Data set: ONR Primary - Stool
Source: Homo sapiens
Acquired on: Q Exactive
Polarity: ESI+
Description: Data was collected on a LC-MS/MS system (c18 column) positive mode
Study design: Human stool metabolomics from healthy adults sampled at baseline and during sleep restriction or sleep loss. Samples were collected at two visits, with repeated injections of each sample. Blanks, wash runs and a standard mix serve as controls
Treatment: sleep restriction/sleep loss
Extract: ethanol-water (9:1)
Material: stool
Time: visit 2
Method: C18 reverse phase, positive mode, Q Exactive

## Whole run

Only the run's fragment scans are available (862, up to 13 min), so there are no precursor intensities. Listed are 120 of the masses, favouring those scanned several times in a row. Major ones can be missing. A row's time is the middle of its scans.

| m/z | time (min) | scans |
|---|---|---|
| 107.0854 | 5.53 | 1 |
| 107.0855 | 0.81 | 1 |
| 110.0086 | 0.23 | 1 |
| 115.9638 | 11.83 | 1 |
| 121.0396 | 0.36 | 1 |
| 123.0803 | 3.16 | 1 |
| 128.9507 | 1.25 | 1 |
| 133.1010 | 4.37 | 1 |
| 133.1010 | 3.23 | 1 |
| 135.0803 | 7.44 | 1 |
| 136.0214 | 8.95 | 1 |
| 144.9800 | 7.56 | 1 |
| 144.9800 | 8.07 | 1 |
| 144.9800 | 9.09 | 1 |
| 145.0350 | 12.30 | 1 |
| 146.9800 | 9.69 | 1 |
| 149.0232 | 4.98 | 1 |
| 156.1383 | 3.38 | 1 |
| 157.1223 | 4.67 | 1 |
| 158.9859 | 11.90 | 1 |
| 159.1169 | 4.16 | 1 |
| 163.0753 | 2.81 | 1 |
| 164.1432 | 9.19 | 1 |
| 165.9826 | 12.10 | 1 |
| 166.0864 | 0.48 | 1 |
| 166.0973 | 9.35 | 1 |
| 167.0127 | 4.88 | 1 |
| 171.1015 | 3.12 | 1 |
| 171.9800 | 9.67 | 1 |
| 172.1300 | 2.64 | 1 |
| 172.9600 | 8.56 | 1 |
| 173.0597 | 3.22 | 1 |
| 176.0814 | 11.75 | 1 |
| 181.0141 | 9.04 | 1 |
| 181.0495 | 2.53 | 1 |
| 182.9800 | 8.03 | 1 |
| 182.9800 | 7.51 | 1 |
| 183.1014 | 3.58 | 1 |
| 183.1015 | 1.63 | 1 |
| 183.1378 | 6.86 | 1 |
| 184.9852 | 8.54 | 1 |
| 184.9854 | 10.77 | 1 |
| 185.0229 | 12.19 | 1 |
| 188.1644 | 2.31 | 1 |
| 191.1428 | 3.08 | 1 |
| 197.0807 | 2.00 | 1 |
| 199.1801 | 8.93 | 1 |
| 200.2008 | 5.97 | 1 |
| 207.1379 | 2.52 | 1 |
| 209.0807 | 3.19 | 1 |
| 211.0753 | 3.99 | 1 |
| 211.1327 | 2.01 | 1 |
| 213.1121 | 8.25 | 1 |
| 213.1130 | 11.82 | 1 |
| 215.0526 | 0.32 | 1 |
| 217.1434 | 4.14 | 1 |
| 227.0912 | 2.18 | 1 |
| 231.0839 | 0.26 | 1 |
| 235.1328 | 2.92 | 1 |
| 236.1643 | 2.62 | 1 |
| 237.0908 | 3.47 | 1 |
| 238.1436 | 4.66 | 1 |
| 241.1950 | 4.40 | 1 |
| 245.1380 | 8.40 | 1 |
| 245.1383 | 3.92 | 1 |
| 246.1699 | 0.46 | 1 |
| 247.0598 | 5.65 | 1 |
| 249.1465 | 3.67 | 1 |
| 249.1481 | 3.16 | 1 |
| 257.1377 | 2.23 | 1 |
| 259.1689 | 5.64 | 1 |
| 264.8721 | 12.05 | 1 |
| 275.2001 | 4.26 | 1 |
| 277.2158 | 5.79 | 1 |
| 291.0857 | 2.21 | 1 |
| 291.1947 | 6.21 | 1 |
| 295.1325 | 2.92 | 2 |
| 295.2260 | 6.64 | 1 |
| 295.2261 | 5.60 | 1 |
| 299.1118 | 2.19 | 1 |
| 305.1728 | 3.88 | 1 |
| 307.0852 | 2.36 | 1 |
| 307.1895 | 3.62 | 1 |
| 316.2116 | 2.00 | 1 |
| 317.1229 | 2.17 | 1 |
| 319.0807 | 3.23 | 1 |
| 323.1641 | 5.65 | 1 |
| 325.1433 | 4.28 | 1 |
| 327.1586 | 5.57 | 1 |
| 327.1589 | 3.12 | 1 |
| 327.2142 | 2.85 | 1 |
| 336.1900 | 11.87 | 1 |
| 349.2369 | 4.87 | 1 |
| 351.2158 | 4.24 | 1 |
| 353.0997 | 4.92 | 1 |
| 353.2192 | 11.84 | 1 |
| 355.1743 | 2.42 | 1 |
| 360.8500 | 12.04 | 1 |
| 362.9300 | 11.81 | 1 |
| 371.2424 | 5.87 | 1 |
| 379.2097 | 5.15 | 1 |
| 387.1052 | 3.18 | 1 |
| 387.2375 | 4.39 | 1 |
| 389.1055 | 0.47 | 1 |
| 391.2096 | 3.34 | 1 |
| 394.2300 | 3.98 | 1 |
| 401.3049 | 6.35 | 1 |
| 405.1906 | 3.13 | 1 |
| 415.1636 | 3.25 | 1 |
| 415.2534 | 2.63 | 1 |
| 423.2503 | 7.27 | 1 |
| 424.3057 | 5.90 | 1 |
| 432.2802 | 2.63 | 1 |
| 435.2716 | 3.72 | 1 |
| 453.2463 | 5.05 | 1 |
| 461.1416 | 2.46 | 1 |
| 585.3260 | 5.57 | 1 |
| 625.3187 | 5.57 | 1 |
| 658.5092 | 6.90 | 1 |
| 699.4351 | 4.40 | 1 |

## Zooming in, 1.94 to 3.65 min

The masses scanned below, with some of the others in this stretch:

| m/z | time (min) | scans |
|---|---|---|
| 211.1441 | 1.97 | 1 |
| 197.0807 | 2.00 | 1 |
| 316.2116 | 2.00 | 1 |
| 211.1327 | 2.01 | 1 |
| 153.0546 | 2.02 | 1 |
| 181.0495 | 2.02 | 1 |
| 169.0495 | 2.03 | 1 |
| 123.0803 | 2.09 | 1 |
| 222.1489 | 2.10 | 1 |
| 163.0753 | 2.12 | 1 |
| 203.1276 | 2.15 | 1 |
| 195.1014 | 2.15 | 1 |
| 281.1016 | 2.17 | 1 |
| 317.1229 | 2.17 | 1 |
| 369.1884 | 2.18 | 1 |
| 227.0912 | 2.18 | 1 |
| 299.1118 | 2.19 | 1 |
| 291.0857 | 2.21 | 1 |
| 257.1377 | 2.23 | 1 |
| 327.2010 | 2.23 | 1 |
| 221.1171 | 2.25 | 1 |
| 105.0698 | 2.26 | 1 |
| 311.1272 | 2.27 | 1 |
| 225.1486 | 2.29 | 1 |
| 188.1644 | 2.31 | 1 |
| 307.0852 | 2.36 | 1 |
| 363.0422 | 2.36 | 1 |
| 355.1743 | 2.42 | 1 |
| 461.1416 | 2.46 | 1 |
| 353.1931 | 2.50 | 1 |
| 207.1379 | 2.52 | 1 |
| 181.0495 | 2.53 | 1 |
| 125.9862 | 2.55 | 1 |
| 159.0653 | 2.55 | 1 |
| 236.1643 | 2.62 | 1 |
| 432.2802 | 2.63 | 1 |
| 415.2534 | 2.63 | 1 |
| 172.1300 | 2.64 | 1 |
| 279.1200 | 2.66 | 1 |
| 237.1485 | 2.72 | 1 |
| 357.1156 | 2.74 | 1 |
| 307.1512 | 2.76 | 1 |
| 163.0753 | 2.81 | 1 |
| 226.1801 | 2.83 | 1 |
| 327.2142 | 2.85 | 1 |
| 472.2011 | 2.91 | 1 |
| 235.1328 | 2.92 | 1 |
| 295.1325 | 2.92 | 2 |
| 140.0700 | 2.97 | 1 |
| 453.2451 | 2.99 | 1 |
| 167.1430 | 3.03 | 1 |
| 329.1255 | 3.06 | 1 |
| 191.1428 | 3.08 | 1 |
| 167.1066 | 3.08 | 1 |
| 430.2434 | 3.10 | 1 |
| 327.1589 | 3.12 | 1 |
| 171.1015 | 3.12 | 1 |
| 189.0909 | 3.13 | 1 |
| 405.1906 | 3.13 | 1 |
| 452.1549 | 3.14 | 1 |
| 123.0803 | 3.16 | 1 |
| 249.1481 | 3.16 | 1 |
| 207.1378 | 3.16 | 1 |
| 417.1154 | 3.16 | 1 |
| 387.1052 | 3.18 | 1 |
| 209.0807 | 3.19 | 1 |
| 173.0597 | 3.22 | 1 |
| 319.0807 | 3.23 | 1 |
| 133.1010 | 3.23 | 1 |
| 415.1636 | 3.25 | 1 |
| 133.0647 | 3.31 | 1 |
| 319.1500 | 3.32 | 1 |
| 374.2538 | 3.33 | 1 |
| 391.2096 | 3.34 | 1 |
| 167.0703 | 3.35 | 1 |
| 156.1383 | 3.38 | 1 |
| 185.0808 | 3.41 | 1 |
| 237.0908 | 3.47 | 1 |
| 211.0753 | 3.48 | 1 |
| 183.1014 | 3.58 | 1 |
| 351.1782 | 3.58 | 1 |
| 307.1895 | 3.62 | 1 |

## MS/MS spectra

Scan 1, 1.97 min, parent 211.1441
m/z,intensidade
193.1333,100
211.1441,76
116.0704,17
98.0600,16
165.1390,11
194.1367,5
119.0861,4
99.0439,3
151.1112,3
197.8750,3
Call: Mass differences fit H2O to 193.1333, CH2O2 to 165.1390. [M+H]+ of C11H18N2O2; best candidate, uncertain: 8-(1H-imidazol-5-yl)octanoic acid, O=C(O)CCCCCCCc1cnc[nH]1. Estimated probability 0.52.
Possible structures for C11H18N2O2 [M+H]+ (probability): 8-(1H-imidazol-5-yl)octanoic acid, O=C(O)CCCCCCCc1cnc[nH]1, p=0.52; not listed, p=0.48

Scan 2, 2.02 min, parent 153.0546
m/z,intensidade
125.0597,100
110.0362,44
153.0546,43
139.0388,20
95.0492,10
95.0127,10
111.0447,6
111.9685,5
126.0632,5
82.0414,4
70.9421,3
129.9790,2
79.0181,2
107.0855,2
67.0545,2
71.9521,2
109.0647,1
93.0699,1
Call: The ion is C8H9O3+. Estimated probability 1.00.

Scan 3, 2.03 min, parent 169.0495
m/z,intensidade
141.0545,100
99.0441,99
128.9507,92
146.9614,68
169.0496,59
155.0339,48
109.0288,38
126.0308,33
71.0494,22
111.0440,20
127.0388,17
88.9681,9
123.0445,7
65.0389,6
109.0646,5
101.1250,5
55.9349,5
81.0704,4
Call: Mass differences fit CO to 141.0545, C2H2O to 127.0388, C2H4O2 to 109.0288. Fragment formulas: 141.0545 C7H9O3+, 99.0441 C5H7O2+. Ion C8H9O4+, likely [M+H]+ of C8H8O4; structure open. Estimated probability 0.84.

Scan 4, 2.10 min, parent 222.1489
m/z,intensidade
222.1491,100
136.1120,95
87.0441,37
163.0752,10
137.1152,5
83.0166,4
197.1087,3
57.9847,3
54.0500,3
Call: Fragment formulas: 163.0752 C10H11O2+, 136.1120 C9H14N+, 87.0441 C4H7O2+. The ion is C13H20NO2+. Estimated probability 0.99.

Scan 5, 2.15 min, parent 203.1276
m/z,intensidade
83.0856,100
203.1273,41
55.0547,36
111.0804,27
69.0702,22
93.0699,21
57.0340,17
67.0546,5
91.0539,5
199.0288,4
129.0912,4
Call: The ion is C10H19O4+. Estimated probability 1.00.
Possible structures (probability): O=C(CCCCCCO)OCC(O)CO as [M+H-H2O]+ (in silico), p=0.11; 2,3-dihydroxypropyl hept-4-enoate, CCC=CCCC(=O)OCC(O)CO as [M+H]+, p=0.04; not listed, p=0.85

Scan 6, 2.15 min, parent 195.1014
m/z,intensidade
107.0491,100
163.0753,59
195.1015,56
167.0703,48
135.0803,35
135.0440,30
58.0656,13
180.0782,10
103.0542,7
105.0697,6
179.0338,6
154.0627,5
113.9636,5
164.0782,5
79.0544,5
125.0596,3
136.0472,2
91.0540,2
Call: The ion is C11H15O3+. Estimated probability 1.00.

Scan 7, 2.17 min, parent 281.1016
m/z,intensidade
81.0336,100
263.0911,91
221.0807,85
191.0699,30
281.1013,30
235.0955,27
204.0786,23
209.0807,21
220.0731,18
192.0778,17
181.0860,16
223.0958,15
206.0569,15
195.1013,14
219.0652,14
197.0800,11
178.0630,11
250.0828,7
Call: The ion is C14H17O6+. Estimated probability 0.99.

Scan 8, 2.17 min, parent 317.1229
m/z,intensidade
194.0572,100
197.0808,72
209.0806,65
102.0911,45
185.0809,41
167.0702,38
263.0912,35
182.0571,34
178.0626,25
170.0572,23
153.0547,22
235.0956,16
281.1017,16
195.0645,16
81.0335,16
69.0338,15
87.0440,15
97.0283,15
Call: Assigned ions: 263.0912 C14H15O5+, 209.0806 C11H13O4+, 197.0808 C10H13O4+, 185.0809 C9H13O4+, 167.0702 C9H11O3+, 153.0547 C8H9O3+. Ion C14H21O8+, likely [M+H]+ of C14H20O8; structure open. Estimated probability 0.96.

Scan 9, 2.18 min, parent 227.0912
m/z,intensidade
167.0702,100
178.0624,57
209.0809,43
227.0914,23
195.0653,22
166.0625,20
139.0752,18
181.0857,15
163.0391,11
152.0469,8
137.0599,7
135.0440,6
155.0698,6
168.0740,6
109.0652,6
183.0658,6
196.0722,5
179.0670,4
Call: Ion C11H15O5+, likely [M+H]+ of C11H14O5; structure open. Estimated probability 0.82.

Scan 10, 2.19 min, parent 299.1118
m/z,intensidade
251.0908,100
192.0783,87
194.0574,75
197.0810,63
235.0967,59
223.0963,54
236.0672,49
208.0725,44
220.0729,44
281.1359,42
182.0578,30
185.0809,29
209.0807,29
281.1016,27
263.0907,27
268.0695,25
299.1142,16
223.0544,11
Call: Appears at about the same time as scan 8, and together they fit one molecule, C14H20O8, as [M+H]+ there and [M+H-H2O]+ here. The ion is then C14H19O7+.

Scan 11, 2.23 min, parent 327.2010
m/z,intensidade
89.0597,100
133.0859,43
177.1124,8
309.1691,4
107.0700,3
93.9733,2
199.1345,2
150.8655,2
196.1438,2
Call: heptaethylene glycol, OCCOCCOCCOCCOCCOCCOCCO; C14H30O8, [M+H]+. No standard was run. Estimated probability 0.96. Class: Organooxygen compounds.
Possible structures for C14H30O8 [M+H]+ (probability): heptaethylene glycol, OCCOCCOCCOCCOCCOCCOCCO, p=0.96; not listed, p=0.04

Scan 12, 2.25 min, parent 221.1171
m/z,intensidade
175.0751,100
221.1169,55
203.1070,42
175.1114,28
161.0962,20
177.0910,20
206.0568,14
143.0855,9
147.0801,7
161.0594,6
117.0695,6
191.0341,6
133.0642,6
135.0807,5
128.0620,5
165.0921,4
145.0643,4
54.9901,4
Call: Ion C13H17O3+, likely [M+H]+ of C13H16O3; structure open. Estimated probability 0.80.
Possible structures for C13H16O3 [M+H]+ (probability): 3-(7-methoxy-2-methyl-1-benzofuran-5-yl)propan-1-ol, COc1cc(CCCO)cc2cc(C)oc12, p=0.14; not listed, p=0.86

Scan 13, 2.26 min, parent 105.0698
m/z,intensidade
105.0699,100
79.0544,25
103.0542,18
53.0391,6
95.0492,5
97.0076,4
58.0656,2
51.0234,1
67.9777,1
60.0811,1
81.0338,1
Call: Fragment formulas: 79.0544 C6H7+, 53.0391 C4H5+. The ion is C8H9+. Estimated probability 1.00.

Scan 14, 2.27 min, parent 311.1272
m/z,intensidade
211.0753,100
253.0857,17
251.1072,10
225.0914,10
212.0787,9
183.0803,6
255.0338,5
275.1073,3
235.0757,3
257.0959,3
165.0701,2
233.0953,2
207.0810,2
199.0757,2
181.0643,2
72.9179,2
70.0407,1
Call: Assigned product ions: 253.0857 C16H13O3+, 211.0753 C14H11O2+. The ion is C19H19O4+. Estimated probability 1.00.

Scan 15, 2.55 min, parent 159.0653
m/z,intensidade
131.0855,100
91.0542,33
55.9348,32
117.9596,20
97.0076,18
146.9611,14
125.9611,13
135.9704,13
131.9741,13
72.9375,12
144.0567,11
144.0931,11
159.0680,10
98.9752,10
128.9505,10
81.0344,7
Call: Best ion formula, uncertain: C7H11O4+. This spectrum alone may not be enough to confirm it.

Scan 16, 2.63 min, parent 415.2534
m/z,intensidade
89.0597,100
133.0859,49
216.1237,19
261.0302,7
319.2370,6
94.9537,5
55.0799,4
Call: Assigned ions: 133.0859 C6H13O3+, 89.0597 C4H9O2+. Likely Nonaethylene glycol, OCCOCCOCCOCCOCCOCCOCCOCCOCCO (C18H38O10, [M+H]+). Estimated probability 0.71.
Possible structures for C18H38O10 [M+H]+ (probability): Nonaethylene glycol, OCCOCCOCCOCCOCCOCCOCCOCCOCCO, p=0.71; not listed, p=0.29

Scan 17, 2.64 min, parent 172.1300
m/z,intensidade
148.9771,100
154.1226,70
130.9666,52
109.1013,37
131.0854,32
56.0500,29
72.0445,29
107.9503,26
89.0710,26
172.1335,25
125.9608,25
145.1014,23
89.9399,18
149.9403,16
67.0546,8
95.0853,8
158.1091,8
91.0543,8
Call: No confident formula. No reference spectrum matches.

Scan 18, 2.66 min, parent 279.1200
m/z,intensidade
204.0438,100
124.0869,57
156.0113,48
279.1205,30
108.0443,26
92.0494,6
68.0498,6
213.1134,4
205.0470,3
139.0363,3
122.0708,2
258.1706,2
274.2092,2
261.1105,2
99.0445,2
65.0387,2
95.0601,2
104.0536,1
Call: Best ion formula, uncertain: C13H20NaO5+. Another ion of the same compound would help confirm this. Much of the strong signal is not assigned to this ion.

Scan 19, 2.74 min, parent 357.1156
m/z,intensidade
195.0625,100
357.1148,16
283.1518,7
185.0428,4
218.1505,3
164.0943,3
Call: Mass differences fit C6H10O5 to 195.0625. Best ion formula, uncertain: C14H22NaO9+. Estimated probability 0.81.

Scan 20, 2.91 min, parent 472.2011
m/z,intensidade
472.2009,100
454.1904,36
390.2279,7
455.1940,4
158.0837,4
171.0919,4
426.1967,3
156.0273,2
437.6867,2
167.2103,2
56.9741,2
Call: Mass differences fit H2O to 454.1904. Fragments with one fitting formula: 171.0919 C11H11N2+. Formula candidates: C23H30N5O4S+, score 0.32. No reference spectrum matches.

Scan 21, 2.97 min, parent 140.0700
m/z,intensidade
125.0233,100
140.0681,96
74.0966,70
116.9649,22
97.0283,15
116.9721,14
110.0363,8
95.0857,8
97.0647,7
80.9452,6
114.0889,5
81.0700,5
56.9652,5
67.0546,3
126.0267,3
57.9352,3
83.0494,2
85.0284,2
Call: Fragments with one fitting formula: 97.0647 C6H9O+, 97.0283 C5H5O2+, 81.0700 C6H9+, 74.0966 C4H12N+. No confident formula. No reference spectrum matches.

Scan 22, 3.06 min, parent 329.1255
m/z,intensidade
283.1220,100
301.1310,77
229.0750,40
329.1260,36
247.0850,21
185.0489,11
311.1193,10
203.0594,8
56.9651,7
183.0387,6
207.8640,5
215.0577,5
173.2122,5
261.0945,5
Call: Reads as metal adduct ion. Estimated probability 0.79.

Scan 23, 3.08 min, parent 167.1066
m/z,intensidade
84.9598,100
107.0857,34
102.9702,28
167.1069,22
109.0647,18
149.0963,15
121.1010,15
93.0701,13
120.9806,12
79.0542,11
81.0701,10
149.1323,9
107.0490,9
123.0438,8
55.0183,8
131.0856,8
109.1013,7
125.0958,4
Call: Mass differences fit H2O to 149.0963, CH2O2 to 121.1010, C2H4O2 to 107.0857. Fragments: 149.0963 C10H13O+, 109.0647 C7H9O+, 107.0857 C8H11+. Ion C10H15O2+, likely [M+H]+ of C10H14O2; structure open.

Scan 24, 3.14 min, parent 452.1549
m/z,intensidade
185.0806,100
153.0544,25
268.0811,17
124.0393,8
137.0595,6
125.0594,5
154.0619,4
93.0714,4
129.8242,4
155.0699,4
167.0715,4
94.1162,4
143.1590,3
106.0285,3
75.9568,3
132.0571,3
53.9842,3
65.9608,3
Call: Ion C21H26NO10+, likely [M+H]+ of C21H25NO10; structure open. Estimated probability 0.88.
Possible structures for C21H25NO10 [M+H]+ (probability): COc1cc(OC2OC(COC(=O)c3cccnc3)C(O)C(O)C2O)cc(OC)c1OC (in silico), p=0.22; not listed, p=0.78

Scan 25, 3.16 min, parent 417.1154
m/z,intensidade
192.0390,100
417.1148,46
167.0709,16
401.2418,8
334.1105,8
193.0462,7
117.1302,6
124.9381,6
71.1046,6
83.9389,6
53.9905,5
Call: Best ion formula, uncertain: C19H22NaO9+. Estimated probability 0.74.
Possible structures for C19H22O9 [M+Na]+ (probability): COc1cc2c(c(O)c1OC)OCC(c1cc(O)c(OC)c(OC)c1O)C2O, p=0.07; COc1cc(C(=O)C(CO)Oc2c(OC)cc(O)cc2OC)cc(OC)c1O (in silico), p=0.04; not listed, p=0.89

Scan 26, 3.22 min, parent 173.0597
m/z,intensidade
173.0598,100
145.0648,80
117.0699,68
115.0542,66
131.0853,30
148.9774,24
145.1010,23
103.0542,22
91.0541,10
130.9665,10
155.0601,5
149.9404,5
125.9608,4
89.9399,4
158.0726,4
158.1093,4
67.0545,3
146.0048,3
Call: Mass differences fit CO to 145.0648. The ion is C11H9O2+. A better scan would help confirm this. Estimated probability 0.98.

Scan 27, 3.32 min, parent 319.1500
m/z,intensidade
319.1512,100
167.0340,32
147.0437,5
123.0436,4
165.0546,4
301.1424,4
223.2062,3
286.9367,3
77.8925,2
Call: Ion C16H24NaO5+, likely [M+Na]+ of C16H24O5; structure open. Estimated probability 0.81.

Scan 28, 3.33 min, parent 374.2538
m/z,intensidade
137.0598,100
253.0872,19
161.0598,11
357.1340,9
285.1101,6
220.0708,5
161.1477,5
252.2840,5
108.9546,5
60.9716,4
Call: Formula candidates: C19H36NO6+, score 0.20. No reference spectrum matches.

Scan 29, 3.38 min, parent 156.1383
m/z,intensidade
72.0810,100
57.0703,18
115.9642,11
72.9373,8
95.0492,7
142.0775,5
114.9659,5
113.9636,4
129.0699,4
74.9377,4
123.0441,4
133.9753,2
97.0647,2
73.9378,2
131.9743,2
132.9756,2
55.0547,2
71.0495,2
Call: Ion C9H18NO+, likely [M+H]+ of C9H17NO; structure open. Estimated probability 0.82.

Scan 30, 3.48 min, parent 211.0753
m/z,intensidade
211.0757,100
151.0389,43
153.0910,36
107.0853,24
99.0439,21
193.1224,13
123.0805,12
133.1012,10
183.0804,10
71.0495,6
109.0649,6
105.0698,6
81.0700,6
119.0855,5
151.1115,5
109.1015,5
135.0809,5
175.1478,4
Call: Mass differences fit CO to 183.0804. Best ion formula, uncertain: C14H11O2+.

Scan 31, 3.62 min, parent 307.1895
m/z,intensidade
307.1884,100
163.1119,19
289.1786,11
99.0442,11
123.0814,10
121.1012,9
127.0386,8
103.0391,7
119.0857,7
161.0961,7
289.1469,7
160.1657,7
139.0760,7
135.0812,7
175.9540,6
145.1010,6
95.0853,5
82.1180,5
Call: Mass differences fit H2O to 289.1786. Fragments with one fitting formula: 163.1119 C11H15O+, 121.1012 C9H13+, 119.0857 C9H11+, 103.0391 C4H7O3+, 99.0442 C5H7O2+. Formula candidates: C18H27O4+, score 0.89. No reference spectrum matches.

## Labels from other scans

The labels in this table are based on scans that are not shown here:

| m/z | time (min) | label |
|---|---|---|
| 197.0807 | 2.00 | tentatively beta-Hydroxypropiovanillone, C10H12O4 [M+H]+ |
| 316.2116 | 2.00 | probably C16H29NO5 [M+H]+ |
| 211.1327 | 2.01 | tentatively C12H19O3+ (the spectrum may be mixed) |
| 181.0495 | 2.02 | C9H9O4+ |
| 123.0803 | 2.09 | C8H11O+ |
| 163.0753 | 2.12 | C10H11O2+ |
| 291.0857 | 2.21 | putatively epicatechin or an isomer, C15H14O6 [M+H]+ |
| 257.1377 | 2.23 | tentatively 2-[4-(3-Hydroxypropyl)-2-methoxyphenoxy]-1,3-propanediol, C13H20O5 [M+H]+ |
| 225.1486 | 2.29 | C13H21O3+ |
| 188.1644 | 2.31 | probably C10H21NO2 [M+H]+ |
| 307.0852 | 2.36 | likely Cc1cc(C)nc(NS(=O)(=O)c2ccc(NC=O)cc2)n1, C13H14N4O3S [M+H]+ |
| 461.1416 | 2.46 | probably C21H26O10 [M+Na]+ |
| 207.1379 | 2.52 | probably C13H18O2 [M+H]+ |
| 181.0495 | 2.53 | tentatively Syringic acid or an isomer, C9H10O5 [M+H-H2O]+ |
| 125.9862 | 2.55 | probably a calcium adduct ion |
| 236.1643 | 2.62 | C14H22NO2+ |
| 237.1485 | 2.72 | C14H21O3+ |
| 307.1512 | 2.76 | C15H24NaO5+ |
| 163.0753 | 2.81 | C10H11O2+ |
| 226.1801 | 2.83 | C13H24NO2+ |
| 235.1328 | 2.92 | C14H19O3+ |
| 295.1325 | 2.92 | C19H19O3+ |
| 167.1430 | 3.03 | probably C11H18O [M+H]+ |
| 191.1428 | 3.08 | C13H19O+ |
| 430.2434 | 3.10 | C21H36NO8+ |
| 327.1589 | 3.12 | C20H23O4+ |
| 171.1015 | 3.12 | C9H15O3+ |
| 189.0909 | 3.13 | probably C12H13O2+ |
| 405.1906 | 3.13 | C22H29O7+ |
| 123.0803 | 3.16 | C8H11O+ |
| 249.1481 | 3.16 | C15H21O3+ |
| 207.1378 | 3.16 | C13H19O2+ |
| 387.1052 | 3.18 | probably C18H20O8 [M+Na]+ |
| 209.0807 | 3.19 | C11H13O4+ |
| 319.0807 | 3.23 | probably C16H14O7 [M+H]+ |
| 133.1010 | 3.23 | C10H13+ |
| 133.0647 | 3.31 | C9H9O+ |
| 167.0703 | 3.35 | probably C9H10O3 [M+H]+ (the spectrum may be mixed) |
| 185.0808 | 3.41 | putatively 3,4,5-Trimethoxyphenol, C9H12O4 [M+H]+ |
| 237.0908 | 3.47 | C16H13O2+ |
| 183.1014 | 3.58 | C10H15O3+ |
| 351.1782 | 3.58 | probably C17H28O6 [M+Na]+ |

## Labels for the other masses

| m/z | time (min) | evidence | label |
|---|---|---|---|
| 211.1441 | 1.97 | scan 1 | tentatively 8-(1H-imidazol-5-yl)octanoic acid, C11H18N2O2 [M+H]+ |
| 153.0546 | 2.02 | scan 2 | C8H9O3+ |
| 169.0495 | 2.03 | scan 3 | probably C8H8O4 [M+H]+ |
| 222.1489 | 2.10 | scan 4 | C13H20NO2+ |
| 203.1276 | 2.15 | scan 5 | C10H19O4+ |
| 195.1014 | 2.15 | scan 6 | C11H15O3+ |
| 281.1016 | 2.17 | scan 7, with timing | probably [M+H-2H2O]+ of the molecule that gives 317.1229 (C14H20O8) |
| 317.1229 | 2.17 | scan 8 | probably C14H20O8 [M+H]+ |
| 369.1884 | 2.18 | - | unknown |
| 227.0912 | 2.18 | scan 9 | probably C11H14O5 [M+H]+ |
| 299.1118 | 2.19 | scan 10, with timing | probably [M+H-H2O]+ of the molecule that gives 317.1229 (C14H20O8) |
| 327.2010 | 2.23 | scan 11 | heptaethylene glycol, C14H30O8 [M+H]+, usually a lab contaminant |
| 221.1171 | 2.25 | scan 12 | probably C13H16O3 [M+H]+ |
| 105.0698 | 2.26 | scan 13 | C8H9+ |
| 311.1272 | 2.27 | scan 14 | C19H19O4+ |
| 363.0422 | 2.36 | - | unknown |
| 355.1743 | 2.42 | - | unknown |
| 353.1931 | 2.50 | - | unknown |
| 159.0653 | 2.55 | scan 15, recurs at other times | tentatively C7H11O4+ (perhaps background, or a peak's tail) |
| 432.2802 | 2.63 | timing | probably [M+NH4]+ of the molecule that gives 415.2534 (likely Nonaethylene glycol), usually a lab contaminant |
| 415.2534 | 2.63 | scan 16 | likely Nonaethylene glycol, C18H38O10 [M+H]+, usually a lab contaminant |
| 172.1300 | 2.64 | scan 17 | unknown |
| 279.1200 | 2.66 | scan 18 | tentatively C13H20NaO5+ (the spectrum may be mixed) |
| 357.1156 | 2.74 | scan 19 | tentatively C14H22NaO9+ |
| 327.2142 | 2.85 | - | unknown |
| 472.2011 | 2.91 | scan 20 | unknown |
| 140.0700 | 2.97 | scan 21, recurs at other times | unknown (perhaps background, or a peak's tail) |
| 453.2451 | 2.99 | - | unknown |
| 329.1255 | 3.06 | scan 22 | probably a metal adduct ion |
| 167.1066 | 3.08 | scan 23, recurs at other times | probably C10H14O2 [M+H]+ (perhaps background, or a peak's tail) |
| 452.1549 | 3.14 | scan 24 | probably C21H25NO10 [M+H]+ |
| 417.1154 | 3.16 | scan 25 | tentatively C19H22NaO9+ |
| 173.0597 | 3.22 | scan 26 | probably C11H9O2+ |
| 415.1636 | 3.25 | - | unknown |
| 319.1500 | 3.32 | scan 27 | probably C16H24O5 [M+Na]+ |
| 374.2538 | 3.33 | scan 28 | unknown |
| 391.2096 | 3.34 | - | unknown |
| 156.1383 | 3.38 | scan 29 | probably C9H17NO [M+H]+ |
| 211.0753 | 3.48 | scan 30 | tentatively C14H11O2+ |
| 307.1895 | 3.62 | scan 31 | unknown |

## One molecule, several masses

- At 2.17 min, 3 masses probably come from one molecule, C14H20O8: 317.1229 [M+H]+, 299.1118 [M+H-H2O]+ and 281.1016 [M+H-2H2O]+.
- At 2.63 min, 2 masses probably come from one molecule, likely Nonaethylene glycol (C18H38O10), usually a lab contaminant: 415.2534 [M+H]+ and 432.2802 [M+NH4]+.